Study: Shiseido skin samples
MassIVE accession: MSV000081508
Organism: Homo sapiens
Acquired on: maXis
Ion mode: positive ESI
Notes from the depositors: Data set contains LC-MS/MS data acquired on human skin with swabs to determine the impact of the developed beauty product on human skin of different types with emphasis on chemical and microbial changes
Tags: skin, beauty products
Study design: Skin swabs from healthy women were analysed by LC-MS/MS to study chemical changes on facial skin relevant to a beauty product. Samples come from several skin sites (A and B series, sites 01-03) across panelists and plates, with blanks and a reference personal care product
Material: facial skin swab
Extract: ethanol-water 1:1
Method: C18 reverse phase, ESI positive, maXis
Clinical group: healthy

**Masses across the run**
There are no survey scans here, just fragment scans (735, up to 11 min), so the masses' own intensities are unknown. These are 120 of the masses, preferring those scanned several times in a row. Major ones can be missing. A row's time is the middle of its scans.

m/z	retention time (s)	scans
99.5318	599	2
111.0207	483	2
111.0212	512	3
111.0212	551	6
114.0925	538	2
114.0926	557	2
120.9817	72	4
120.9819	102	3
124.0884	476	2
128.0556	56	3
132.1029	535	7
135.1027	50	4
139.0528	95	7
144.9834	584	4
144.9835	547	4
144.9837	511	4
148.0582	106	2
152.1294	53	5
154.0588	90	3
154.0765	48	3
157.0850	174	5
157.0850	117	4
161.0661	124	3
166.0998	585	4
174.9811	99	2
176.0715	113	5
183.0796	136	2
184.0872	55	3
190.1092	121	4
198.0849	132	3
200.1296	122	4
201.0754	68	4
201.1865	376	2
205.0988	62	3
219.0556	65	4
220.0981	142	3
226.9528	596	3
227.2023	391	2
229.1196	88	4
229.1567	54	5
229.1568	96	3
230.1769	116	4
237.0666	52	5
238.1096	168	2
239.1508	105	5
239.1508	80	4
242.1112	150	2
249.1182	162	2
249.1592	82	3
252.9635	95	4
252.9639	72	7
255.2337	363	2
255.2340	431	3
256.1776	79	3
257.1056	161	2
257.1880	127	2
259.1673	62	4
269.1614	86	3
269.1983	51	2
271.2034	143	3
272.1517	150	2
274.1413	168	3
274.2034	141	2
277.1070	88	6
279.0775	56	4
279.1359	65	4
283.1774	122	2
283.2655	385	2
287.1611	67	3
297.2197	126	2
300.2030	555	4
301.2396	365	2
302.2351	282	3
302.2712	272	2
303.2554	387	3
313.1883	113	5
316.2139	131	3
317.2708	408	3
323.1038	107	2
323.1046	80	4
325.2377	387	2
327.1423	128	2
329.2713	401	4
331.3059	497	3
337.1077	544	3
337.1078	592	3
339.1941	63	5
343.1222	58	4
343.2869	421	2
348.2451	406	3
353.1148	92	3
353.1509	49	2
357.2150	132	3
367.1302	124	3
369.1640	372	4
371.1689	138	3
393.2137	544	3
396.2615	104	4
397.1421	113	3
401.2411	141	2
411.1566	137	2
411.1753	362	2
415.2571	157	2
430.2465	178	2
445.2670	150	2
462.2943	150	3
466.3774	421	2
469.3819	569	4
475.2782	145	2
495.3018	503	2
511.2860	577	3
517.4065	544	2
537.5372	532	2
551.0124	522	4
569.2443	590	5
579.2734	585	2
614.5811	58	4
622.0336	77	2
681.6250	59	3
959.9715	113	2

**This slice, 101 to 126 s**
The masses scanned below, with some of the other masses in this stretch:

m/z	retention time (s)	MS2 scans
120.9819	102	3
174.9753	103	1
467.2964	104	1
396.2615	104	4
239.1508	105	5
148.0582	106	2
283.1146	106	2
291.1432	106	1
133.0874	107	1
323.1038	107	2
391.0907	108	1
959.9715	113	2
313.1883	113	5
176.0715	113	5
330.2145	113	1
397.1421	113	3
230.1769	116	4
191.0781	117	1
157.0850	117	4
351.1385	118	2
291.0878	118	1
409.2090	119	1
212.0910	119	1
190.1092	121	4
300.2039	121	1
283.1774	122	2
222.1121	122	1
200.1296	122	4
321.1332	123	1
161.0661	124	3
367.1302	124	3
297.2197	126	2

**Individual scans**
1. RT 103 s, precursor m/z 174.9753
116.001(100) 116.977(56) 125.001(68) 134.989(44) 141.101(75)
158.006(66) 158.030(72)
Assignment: Reads as inorganic or metal-containing ion. A better scan would help confirm this. (p = 0.75)

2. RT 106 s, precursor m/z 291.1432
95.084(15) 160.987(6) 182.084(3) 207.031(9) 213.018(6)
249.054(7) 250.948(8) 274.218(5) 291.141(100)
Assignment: The ion is C11H24NaO7+. This ion alone may not settle the call.

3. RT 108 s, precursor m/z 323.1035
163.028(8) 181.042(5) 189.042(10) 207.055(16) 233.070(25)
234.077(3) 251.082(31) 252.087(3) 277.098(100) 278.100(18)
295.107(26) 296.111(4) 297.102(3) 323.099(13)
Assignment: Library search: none. Formula: undetermined. Mass differences fit CO to 295.107, CH2O2 to 277.098.

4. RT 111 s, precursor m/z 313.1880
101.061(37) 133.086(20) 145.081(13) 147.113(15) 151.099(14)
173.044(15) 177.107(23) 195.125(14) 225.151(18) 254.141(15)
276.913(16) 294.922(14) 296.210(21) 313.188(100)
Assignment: The ion is C13H29O8+. A better scan would help confirm this.

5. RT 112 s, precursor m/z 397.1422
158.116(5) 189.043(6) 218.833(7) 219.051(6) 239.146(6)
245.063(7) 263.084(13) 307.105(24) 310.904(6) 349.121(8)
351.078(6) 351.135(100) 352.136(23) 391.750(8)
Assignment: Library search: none. Candidate ion formulas, none certain: C18H25N2O6S+ 0.30. Mass differences fit CH2O2 to 351.135.

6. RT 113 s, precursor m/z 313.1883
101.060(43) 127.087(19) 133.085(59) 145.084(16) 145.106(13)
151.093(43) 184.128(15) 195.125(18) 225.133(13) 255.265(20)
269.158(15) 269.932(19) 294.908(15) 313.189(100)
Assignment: The ion is C13H29O8+. A better scan would help confirm this.

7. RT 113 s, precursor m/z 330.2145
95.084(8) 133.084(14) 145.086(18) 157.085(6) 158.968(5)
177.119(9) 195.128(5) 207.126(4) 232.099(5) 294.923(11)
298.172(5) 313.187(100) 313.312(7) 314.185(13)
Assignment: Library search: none. Candidate ion formulas, none certain: C17H29N3NaO2+ 0.11. Mass differences fit NH3 to 313.187.

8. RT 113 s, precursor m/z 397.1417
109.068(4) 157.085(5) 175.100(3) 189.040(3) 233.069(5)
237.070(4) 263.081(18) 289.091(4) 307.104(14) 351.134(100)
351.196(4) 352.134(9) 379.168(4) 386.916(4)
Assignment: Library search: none. Candidate ion formulas, none certain: C18H25N2O6S+ 0.25. Mass differences fit CH2O2 to 351.134.

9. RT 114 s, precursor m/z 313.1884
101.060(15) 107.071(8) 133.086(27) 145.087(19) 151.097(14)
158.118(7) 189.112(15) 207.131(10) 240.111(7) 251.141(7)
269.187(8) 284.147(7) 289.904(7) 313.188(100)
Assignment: The ion is C13H29O8+. A better scan would help confirm this.

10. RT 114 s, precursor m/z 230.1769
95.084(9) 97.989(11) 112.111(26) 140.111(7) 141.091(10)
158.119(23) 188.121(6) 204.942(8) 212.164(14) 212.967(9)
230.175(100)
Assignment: C12H24NO3+; most likely C12H23NO3 as [M+H]+. No structure assigned. (p = 0.84).
Fragment ions:
95.084: C7H11+
112.111: C7H14N+
141.091: C8H13O2+ (loss of C4H11NO)
158.119: C8H16NO2+ (loss of C4H8O)
212.164: C12H22NO2+ (loss of H2O)
230.175: C12H24NO3+ precursor

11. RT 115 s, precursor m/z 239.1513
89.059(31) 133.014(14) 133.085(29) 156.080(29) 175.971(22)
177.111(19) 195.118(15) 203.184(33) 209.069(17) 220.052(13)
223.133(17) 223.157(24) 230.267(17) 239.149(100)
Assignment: The ion is C10H23O6+. A better scan would help confirm this.

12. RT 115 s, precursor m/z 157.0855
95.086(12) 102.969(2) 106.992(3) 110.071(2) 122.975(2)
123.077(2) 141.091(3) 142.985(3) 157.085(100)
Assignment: Ion formula probably C6H14NaO3+. A better scan would help confirm this.

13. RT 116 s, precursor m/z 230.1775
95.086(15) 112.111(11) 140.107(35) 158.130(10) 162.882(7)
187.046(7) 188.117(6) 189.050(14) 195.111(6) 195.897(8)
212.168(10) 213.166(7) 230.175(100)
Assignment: C12H24NO3+; most likely C12H23NO3 as [M+H]+. No structure assigned. A better scan would help confirm this. (p = 0.82).
Fragment ions:
95.086: C7H11+
112.111: C7H14N+
140.107: C8H14NO+ (loss of C4H10O2)
230.175: C12H24NO3+ precursor

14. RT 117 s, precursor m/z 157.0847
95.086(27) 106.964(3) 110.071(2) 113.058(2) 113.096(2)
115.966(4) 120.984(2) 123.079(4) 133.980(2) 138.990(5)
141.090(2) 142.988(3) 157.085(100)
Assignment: Ion formula probably C6H14NaO3+. A better scan would help confirm this.

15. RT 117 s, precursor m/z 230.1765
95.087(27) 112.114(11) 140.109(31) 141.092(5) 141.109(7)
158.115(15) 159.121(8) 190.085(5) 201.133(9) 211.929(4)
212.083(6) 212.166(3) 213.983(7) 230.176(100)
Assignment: The ion is C12H24NO3+. A better scan would help confirm this.

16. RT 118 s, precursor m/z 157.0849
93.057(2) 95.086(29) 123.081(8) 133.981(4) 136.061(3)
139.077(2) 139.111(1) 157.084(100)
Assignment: Ion formula probably C6H14NaO3+. A better scan would help confirm this.

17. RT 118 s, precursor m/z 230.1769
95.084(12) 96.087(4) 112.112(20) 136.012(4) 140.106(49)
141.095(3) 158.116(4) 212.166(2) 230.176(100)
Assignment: C12H24NO3+; most likely C12H23NO3 as [M+H]+. No structure assigned. (p = 0.88).
Fragment ions:
95.084: C7H11+
112.112: C7H14N+
140.106: C8H14NO+ (loss of C4H10O2)
230.176: C12H24NO3+ precursor

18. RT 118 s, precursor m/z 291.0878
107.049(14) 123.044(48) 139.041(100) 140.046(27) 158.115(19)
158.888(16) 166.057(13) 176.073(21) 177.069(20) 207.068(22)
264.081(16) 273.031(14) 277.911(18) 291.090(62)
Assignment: C15H15O6+; most likely C15H14O6 as [M+H]+. No structure assigned. Much of the strong signal is not assigned to this ion.

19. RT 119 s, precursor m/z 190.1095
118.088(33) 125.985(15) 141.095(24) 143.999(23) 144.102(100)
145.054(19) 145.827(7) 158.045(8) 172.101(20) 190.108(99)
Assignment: The ion is C8H16NO4+. A better scan would help confirm this. (p = 0.96).
Fragment ions:
118.088: C5H12NO2+ (loss of C3H4O2)
144.102: C7H14NO2+ (loss of CH2O2)
190.108: C8H16NO4+ precursor

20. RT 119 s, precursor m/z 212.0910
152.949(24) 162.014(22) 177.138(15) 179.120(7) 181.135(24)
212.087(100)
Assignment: The ion is C8H15NNaO4+. This ion alone may not settle the call.

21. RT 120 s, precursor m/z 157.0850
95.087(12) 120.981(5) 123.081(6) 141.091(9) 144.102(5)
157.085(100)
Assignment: Ion formula probably C8H13O3+. A better scan would help confirm this.

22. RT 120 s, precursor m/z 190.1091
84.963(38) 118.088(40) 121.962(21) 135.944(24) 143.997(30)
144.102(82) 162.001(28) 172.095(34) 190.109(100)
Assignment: The ion is C8H16NO4+. A better scan would help confirm this. (p = 0.95).
Fragment ions:
118.088: C5H12NO2+ (loss of C3H4O2)
144.102: C7H14NO2+ (loss of CH2O2)
172.095: C8H14NO3+ (loss of H2O)
190.109: C8H16NO4+ precursor

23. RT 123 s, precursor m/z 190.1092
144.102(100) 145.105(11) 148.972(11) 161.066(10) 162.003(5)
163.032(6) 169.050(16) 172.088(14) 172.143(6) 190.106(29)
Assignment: The ion is C8H16NO4+. A better scan would help confirm this. (p = 0.96).
Fragment ions:
144.102: C7H14NO2+ (loss of CH2O2)
190.106: C8H16NO4+ precursor

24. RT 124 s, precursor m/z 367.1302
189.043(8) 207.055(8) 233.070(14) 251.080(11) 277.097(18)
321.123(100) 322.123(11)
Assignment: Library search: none. Candidate ion formulas, none certain: C20H19N2O5+ 0.81. The first would be C20H18N2O5 as [M+H]+. Under C20H19N2O5+: assigned ions: 321.123 C19H17N2O3+, 277.097 C17H13N2O2+, 251.080 C15H11N2O2+, 233.070 C15H9N2O+, 207.055 C13H7N2O+. Mass differences fit CH2O2 to 321.123.

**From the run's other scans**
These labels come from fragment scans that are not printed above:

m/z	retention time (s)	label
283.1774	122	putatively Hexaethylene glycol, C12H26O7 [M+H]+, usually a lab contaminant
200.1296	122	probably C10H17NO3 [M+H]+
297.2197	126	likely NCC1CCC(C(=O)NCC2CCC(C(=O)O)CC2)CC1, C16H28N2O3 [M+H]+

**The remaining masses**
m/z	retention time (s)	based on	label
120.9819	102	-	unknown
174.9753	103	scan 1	probably an inorganic or metal-containing ion
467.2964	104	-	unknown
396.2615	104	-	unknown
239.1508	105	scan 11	probably C10H23O6+
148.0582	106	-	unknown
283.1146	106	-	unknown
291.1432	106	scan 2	probably C11H24NaO7+
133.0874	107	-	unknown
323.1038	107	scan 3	unknown
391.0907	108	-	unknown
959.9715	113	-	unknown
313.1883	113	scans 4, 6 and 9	probably C13H29O8+, in a PEG-type series, so probably a contaminant
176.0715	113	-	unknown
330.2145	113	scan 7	unknown
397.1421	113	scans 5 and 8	unknown
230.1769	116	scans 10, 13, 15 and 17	probably C12H23NO3 [M+H]+
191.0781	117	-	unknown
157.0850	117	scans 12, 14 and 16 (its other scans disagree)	tentatively C6H14NaO3+
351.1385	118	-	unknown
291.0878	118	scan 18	probably C15H14O6 [M+H]+ (the spectrum may be mixed)
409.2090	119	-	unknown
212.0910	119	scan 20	probably C8H15NNaO4+
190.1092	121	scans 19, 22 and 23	probably C8H16NO4+
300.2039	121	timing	probably [M+NH4]+ of the molecule that gives 283.1774 (putatively Hexaethylene glycol), usually a lab contaminant
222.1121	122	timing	probably [M+Na]+ of the molecule that gives 200.1296 (C10H17NO3)
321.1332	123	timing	probably [M+K]+ of the molecule that gives 283.1774 (putatively Hexaethylene glycol), usually a lab contaminant
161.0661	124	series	likely a PEG-type polymer or detergent, in a series with steps of C2H4O
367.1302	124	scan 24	unknown

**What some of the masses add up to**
- At 122 s, 3 masses probably come from one molecule, putatively Hexaethylene glycol (C12H26O7), usually a lab contaminant: 283.1774 [M+H]+, 300.2039 [M+NH4]+ and 321.1332 [M+K]+.
- At 122 s, 2 masses probably come from one molecule, C10H17NO3: 200.1296 [M+H]+ and 222.1121 [M+Na]+.